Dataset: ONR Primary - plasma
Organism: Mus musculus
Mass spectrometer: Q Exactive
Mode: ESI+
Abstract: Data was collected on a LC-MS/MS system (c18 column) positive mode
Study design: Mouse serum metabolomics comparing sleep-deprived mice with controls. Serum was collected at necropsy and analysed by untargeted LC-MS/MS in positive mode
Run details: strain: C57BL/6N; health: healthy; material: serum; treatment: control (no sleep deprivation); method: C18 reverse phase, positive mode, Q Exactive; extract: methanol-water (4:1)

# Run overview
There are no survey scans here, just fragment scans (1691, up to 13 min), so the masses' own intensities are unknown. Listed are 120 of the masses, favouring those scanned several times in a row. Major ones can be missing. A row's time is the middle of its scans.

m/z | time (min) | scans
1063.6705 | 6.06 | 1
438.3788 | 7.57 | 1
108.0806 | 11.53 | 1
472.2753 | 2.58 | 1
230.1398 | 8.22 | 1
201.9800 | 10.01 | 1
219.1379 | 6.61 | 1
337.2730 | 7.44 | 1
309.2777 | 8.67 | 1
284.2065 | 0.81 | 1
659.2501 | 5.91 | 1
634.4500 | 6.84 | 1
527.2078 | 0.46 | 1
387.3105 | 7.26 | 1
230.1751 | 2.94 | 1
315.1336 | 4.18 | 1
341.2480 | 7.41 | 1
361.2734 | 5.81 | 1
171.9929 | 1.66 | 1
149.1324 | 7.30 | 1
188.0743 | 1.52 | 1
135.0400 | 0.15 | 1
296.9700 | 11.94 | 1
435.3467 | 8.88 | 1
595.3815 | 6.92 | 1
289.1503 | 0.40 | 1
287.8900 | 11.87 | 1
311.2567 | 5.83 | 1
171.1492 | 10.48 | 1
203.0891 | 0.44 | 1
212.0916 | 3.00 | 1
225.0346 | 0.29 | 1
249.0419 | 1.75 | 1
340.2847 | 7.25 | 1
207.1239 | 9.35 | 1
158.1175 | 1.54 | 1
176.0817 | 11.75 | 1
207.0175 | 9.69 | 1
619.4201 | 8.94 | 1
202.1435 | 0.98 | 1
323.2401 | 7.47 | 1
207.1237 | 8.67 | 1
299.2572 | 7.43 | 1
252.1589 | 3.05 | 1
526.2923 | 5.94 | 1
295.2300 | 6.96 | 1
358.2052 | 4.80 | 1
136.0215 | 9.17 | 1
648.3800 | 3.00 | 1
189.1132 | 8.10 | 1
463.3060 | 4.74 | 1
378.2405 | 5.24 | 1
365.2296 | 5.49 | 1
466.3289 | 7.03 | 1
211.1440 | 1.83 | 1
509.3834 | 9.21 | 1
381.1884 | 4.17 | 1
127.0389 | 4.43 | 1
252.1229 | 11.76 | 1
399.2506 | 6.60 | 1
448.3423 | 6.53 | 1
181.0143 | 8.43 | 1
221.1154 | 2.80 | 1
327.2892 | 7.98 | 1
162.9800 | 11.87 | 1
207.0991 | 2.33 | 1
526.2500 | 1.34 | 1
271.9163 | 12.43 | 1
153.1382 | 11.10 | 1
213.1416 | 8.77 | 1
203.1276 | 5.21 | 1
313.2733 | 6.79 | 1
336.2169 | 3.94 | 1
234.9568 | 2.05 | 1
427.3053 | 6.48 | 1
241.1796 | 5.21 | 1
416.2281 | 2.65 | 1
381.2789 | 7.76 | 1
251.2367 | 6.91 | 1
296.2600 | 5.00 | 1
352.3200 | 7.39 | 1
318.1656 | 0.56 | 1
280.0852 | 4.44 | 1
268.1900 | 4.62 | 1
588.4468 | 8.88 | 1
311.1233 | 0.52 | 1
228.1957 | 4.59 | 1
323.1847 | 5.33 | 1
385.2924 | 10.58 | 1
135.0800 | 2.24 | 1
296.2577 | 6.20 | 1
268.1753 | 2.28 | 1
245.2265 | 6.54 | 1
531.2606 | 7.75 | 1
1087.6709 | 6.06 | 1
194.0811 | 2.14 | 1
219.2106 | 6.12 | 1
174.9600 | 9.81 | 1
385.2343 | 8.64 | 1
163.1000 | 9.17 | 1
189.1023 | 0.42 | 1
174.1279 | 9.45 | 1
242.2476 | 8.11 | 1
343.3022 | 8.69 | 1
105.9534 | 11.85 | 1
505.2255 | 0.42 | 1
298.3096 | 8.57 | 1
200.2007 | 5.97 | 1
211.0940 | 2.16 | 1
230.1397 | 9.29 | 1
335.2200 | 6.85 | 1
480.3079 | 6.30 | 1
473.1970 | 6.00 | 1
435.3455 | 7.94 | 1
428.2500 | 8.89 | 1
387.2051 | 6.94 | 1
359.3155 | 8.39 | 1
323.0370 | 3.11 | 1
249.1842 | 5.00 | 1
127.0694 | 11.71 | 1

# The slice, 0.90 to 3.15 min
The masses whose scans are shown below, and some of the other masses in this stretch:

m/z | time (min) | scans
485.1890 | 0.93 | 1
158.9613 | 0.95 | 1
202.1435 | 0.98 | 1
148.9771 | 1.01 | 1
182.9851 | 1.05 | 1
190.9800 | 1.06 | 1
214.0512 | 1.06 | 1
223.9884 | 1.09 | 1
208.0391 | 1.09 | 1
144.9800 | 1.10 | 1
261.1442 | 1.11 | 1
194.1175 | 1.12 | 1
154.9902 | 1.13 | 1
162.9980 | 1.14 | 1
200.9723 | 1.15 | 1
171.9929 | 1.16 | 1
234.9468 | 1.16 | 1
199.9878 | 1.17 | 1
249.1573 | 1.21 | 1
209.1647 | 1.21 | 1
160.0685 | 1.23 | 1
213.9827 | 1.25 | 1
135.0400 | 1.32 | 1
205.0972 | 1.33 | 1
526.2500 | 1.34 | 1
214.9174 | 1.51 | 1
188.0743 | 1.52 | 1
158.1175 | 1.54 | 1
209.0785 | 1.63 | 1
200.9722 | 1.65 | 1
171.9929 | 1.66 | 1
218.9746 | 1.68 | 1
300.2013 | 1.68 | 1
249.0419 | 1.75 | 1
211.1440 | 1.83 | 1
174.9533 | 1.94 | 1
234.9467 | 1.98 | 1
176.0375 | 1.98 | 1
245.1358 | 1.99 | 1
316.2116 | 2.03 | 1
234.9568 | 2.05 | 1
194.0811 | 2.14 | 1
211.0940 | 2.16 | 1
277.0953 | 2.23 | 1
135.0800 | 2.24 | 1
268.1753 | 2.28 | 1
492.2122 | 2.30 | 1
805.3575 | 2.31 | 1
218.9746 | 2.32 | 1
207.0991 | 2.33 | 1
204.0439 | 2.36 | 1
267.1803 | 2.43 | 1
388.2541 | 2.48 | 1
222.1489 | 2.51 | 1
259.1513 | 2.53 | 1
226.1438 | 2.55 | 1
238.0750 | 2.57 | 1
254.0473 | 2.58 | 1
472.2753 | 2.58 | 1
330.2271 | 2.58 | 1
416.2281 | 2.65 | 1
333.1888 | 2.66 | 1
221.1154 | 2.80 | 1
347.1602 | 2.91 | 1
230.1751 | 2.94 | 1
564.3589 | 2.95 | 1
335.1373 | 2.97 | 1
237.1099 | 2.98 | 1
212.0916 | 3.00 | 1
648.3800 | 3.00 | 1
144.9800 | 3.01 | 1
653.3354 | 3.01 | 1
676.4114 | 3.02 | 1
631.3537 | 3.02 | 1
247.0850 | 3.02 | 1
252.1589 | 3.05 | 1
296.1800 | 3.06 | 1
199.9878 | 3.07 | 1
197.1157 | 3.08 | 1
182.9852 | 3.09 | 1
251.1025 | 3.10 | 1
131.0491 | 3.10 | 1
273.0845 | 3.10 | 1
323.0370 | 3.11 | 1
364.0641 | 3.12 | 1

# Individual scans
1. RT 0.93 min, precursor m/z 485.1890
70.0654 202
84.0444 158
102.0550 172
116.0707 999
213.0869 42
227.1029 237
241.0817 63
Ion C20H29N4O10+, likely [M+H]+ of C20H28N4O10; structure open. Confidence 0.89.
Structure candidates, most likely first: O=C(O)CCC(NC(=O)C1CCC(=O)N1)C(=O)NC(CCC(=O)O)C(=O)N1CCCC1C(=O)O as [M+H]+ (in silico) (0.13); NC(CCC(=O)O)C(=O)NC(CCC(=O)O)C(=O)NC(CCC(=O)O)C(=O)N1CCCC1C(=O)O as [M+H-H2O]+ (in silico) (0.08); something else (0.79)
Annotated peaks: 70.0654 C4H8N+; 84.0444 C4H6NO+; 102.0550 C4H8NO2+; 116.0707 C5H10NO2+; 213.0869 C9H13N2O4+; 227.1029 C10H15N2O4+; 241.0817 C10H13N2O5+

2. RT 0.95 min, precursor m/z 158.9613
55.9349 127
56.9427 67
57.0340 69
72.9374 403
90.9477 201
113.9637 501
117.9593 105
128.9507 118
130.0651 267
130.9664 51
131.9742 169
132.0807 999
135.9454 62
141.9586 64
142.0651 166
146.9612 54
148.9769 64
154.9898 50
Reads as salt cluster ion. Confidence 0.80.

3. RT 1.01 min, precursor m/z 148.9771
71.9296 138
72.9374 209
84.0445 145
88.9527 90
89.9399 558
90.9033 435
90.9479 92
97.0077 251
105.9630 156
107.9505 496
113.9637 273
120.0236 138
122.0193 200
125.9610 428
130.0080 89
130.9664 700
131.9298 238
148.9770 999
Reads as inorganic or metal-containing ion. Confidence 0.80.

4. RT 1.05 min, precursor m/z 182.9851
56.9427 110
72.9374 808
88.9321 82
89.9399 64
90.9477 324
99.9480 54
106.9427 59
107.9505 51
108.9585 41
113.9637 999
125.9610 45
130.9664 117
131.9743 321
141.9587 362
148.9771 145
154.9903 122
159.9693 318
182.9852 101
Reads as inorganic or metal-containing ion. Confidence 0.80.

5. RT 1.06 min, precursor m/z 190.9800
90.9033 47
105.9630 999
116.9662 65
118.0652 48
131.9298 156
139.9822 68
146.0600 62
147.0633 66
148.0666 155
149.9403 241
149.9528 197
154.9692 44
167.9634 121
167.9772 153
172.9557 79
Reads as inorganic or metal-containing ion. This scan alone may not settle the call. Confidence 0.78.

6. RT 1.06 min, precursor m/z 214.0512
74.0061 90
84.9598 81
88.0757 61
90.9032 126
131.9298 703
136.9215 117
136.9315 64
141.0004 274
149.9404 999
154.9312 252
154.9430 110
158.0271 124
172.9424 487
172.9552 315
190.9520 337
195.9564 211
Reads as metal adduct ion. Confidence 0.78.

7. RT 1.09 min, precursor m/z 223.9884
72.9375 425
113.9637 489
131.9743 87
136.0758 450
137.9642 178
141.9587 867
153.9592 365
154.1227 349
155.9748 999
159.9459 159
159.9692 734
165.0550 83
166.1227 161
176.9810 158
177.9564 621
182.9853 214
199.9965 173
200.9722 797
Reads as inorganic or metal-containing ion. Confidence 0.80.

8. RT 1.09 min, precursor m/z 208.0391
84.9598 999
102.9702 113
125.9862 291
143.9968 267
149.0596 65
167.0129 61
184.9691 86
Reads as inorganic or metal-containing ion. Confidence 0.80.

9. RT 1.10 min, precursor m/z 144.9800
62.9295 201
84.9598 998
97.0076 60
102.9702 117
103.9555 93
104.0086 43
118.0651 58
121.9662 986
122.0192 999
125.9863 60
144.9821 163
Reads as inorganic or metal-containing ion. Confidence 0.80.

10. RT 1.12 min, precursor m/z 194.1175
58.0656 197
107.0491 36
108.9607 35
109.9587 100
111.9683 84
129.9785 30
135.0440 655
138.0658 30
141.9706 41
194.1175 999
Ion C11H16NO2+, likely [M+H]+ of C11H15NO2; structure open. This scan alone may not settle the call. Confidence 0.84.
Annotated peaks: 58.0656 C3H8N+; 107.0491 C7H7O+ loss of C4H9NO; 135.0440 C8H7O2+ loss of C3H9N; 194.1175 C11H16NO2+ precursor

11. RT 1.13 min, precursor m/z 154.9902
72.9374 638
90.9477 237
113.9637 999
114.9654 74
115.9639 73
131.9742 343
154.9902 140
Reads as inorganic or metal-containing ion. Confidence 0.80.

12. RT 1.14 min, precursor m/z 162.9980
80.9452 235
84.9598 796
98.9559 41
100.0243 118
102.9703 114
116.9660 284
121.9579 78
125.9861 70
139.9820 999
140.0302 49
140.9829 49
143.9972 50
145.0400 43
Reads as inorganic or metal-containing ion. This scan alone may not settle the call. Confidence 0.78.

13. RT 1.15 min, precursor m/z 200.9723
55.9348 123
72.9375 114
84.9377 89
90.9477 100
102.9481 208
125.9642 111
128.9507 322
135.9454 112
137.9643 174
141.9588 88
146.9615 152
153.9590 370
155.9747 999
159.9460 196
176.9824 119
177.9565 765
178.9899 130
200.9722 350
Reads as inorganic or metal-containing ion. Confidence 0.80.

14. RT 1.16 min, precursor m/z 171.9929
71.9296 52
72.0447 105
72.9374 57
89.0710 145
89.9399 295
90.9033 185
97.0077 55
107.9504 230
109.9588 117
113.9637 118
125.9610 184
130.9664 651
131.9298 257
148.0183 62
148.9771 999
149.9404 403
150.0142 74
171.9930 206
Reads as inorganic or metal-containing ion. Confidence 0.80.

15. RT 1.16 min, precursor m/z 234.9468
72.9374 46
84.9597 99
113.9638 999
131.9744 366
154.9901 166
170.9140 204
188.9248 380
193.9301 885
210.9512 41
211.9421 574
Reads as inorganic or metal-containing ion. Confidence 0.80.

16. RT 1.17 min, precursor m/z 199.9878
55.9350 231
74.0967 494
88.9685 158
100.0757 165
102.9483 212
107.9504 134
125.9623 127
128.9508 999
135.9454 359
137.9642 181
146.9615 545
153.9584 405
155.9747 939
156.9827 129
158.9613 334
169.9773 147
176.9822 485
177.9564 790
Reads as inorganic or metal-containing ion. Confidence 0.80.

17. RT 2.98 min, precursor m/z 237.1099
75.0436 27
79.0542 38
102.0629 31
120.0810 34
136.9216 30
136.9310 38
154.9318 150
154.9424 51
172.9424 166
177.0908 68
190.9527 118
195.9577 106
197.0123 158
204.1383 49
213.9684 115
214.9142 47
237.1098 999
Small ions: 120.0810 C8H10N+, 79.0542 C6H7+, 75.0436 C3H7O2+.

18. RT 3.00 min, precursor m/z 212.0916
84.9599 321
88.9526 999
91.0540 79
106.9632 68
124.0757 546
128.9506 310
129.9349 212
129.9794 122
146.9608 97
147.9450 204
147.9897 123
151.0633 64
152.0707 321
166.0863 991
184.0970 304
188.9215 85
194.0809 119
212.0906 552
Composition C10H14NO4+; not identified further. This scan alone may not settle the call.

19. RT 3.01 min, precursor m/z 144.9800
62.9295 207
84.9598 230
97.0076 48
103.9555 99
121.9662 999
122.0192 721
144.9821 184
Reads as inorganic or metal-containing ion. Confidence 0.80.

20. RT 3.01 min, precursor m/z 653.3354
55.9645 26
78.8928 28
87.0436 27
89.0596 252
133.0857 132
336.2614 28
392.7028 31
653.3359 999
Ion C28H54NaO15+, likely [M+Na]+ of C28H54O15; structure open. Another ion of the same compound would help confirm this. Confidence 0.90.
Annotated peaks: 87.0436 C4H7O2+; 89.0596 C4H9O2+; 133.0857 C6H13O3+; 653.3359 C28H54NaO15+ precursor

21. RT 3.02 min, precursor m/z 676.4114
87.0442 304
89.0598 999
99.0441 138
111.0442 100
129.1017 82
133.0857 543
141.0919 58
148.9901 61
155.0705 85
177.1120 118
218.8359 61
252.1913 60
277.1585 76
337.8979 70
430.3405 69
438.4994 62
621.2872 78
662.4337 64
Tentative composition C30H62NO15+. Confidence 0.59.
Structure candidates for C30H58O15 [M+NH4]+, most likely first: CCOCCOCCOCCOCCOCCOC1COC2C(OCCOCCOCCOCCOCCOCCO)COC12 (in silico) (0.12); something else (0.88)
Annotated peaks: 87.0442 C4H7O2+; 89.0598 C4H9O2+; 99.0441 C5H7O2+; 111.0442 C6H7O2+; 133.0857 C6H13O3+; 141.0919 C8H13O2+; 155.0705 C8H11O3+; 177.1120 C8H17O4+; 277.1585 C20H21O+

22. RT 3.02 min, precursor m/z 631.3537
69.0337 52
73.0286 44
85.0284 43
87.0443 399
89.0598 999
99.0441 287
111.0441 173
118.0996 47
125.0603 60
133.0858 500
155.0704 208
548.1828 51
Appears at about the same time as scan 20, and the two masses fit one molecule, C28H54O15, as [M+Na]+ there and [M+H]+ here. That would make the ion C28H55O15+.
Structure candidates for C28H54O15 [M+H]+, most likely first: OCCOCCOCCOCCOCCOCCOC1COC2C(OCCOCCOCCOCCOCCO)COC12 (in silico) (0.17); something else (0.83)
Annotated peaks: 69.0337 C4H5O+; 73.0286 C3H5O2+; 85.0284 C4H5O2+; 87.0443 C4H7O2+; 89.0598 C4H9O2+; 99.0441 C5H7O2+; 111.0441 C6H7O2+; 125.0603 C7H9O2+; 133.0858 C6H13O3+; 155.0704 C8H11O3+

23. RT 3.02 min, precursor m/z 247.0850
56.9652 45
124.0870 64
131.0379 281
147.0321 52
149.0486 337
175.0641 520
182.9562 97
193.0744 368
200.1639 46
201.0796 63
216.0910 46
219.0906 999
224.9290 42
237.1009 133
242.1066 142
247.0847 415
Reads as calcium adduct ion (CaC9H19O5+). Confidence 0.65.

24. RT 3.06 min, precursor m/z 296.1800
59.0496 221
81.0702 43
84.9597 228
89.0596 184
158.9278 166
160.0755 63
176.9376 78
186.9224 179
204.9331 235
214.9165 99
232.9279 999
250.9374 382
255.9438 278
Reads as inorganic or metal-containing ion. Confidence 0.80.

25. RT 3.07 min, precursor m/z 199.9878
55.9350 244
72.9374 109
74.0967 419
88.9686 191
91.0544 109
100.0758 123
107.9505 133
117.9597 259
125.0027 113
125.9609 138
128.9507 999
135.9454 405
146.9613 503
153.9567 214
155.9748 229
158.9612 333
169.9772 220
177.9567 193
Reads as inorganic or metal-containing ion. Confidence 0.80.

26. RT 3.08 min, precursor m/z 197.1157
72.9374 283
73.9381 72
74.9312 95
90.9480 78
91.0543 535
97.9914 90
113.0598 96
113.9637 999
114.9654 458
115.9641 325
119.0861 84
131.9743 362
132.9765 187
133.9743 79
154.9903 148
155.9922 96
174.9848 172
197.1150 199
Small ions: 113.0598 C6H9O2+, 91.0543 C7H7+.

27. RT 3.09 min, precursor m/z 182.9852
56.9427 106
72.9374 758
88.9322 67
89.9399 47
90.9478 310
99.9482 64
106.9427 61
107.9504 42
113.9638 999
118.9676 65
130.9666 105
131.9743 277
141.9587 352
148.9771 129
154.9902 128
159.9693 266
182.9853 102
Reads as inorganic or metal-containing ion. Confidence 0.80.

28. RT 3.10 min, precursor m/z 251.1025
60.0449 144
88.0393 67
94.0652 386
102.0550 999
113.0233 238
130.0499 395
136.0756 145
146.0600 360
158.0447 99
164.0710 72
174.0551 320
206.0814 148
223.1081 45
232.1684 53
[M+H]+ of C12H14N2O4; a weak lead is methyl 4-(2-aminophenyl)-2-formamido-4-oxobutanoate, COC(=O)C(CC(=O)c1ccccc1N)NC=O or something close to it. Confidence 0.51.
Structure candidates for C12H14N2O4 [M+H]+, most likely first: methyl 4-(2-aminophenyl)-2-formamido-4-oxobutanoate, COC(=O)C(CC(=O)c1ccccc1N)NC=O (0.34); something else (0.66)
Annotated peaks: 60.0449 C2H6NO+; 88.0393 C3H6NO2+; 94.0652 C6H8N+; 102.0550 C4H8NO2+; 113.0233 C5H5O3+; 130.0499 C5H8NO3+; 136.0756 C8H10NO+; 146.0600 C9H8NO+; 158.0447 C6H8NO4+ loss of C6H7N; 164.0710 C9H10NO2+ loss of C3H5NO2; 174.0551 C10H8NO2+ loss of C2H7NO2; 206.0814 C11H12NO3+ loss of CH3NO; 223.1081 C11H15N2O3+ loss of CO

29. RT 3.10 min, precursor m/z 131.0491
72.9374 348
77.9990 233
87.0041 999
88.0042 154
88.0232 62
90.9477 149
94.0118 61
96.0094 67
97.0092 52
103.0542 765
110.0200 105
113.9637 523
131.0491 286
Composition C9H7O+; not identified further. Some main peaks are unassigned, so the spectrum may be mixed.

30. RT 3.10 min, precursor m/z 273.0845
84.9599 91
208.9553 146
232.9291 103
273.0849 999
Appears at about the same time as scan 28, and together they fit one molecule, C12H14N2O4, as [M+H]+ there and [M+Na]+ here. The ion is then C12H14N2NaO4+.

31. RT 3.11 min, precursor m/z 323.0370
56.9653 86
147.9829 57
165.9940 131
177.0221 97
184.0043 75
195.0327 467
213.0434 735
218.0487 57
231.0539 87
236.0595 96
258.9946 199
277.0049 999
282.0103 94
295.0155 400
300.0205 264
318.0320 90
Reads as calcium adduct ion (CaC12H15N2O4S+). Confidence 0.64.

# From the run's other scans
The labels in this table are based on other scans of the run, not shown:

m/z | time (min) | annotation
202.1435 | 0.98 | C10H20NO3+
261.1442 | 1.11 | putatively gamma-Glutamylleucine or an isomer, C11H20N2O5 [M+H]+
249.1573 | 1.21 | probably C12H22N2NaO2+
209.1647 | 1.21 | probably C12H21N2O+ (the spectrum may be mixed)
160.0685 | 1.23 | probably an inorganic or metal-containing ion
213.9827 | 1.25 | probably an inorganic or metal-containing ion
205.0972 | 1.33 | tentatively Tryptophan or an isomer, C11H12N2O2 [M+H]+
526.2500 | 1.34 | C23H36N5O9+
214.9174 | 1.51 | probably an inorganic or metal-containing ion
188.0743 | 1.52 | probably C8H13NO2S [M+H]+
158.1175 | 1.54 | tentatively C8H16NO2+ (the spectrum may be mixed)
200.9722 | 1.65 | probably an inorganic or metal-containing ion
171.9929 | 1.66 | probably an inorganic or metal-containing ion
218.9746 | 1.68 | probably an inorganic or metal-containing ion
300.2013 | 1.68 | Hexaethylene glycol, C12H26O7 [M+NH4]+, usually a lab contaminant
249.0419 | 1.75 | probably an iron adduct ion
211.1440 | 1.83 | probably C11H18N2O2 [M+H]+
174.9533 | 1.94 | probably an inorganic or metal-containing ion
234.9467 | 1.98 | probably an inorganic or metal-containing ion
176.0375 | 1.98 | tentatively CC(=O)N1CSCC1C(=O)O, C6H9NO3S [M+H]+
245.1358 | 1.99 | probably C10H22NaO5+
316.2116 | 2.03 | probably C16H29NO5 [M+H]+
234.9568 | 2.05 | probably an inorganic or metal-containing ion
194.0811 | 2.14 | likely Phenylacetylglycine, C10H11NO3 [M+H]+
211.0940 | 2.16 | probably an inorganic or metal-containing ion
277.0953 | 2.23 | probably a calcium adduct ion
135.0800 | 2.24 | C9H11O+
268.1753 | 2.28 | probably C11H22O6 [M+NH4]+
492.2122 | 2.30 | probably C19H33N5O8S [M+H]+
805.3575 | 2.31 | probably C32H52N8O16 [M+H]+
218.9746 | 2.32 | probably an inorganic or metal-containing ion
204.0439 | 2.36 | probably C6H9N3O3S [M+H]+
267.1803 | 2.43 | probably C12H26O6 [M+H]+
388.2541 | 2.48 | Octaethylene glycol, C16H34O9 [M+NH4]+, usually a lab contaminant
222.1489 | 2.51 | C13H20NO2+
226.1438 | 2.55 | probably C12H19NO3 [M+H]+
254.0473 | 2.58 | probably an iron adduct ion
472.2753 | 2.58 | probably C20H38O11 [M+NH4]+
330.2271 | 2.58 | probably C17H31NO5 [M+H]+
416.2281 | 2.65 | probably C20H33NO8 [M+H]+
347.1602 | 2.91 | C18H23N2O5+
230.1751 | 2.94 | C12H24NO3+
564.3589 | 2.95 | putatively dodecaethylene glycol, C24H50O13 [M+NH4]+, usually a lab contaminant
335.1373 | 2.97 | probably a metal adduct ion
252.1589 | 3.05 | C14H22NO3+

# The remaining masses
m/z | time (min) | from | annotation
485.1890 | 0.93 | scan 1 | probably C20H28N4O10 [M+H]+
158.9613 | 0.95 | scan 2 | probably a salt cluster ion
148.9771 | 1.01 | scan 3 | probably an inorganic or metal-containing ion
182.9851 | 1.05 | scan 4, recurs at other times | probably an inorganic or metal-containing ion (perhaps background, or a peak's tail)
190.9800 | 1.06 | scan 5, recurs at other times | probably an inorganic or metal-containing ion (perhaps background, or a peak's tail)
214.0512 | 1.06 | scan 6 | probably a metal adduct ion
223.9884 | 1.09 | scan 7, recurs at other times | probably an inorganic or metal-containing ion (perhaps background, or a peak's tail)
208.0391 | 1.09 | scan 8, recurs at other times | probably an inorganic or metal-containing ion (perhaps background, or a peak's tail)
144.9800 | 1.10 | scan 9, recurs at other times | probably an inorganic or metal-containing ion (perhaps background, or a peak's tail)
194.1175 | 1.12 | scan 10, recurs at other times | probably C11H15NO2 [M+H]+ (perhaps background, or a peak's tail)
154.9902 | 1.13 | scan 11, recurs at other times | probably an inorganic or metal-containing ion (perhaps background, or a peak's tail)
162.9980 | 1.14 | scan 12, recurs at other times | probably an inorganic or metal-containing ion (perhaps background, or a peak's tail)
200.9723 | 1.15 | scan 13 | probably an inorganic or metal-containing ion
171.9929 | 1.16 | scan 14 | probably an inorganic or metal-containing ion
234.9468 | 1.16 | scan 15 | probably an inorganic or metal-containing ion
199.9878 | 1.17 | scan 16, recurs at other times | probably an inorganic or metal-containing ion (perhaps background, or a peak's tail)
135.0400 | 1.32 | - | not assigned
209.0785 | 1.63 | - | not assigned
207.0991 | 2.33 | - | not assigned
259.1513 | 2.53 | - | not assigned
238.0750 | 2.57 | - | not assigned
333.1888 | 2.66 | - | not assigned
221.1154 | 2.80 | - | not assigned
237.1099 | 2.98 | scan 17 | not assigned
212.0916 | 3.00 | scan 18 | probably C10H14NO4+
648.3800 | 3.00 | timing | probably [M+NH4]+ of the molecule that gives 631.3537 (C28H54O15)
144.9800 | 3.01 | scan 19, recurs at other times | probably an inorganic or metal-containing ion (perhaps background, or a peak's tail)
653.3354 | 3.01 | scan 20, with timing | probably [M+Na]+ of the molecule that gives 631.3537 (C28H54O15)
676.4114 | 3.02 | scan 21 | tentatively C30H62NO15+
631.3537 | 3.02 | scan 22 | probably C28H54O15 [M+H]+
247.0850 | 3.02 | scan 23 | probably a calcium adduct ion
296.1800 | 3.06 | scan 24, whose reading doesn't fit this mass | not assigned
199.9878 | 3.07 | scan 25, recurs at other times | probably an inorganic or metal-containing ion (perhaps background, or a peak's tail)
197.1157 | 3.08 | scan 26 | not assigned
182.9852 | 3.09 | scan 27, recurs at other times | probably an inorganic or metal-containing ion (perhaps background, or a peak's tail)
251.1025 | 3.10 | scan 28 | tentatively methyl 4-(2-aminophenyl)-2-formamido-4-oxobutanoate or an isomer, C12H14N2O4 [M+H]+
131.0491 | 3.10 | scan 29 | probably C9H7O+ (the spectrum may be mixed)
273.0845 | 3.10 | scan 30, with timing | probably [M+Na]+ of the molecule that gives 251.1025 (C12H14N2O4)
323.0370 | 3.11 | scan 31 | probably a calcium adduct ion
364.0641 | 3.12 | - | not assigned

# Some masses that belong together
- At 3.02 min, 3 masses probably come from one molecule, C28H54O15: 631.3537 [M+H]+, 653.3354 [M+Na]+ and 648.3800 [M+NH4]+.
- At 3.10 min, 2 masses probably come from one molecule, tentatively methyl 4-(2-aminophenyl)-2-formamido-4-oxobutanoate or an isomer (C12H14N2O4): 251.1025 [M+H]+ and 273.0845 [M+Na]+.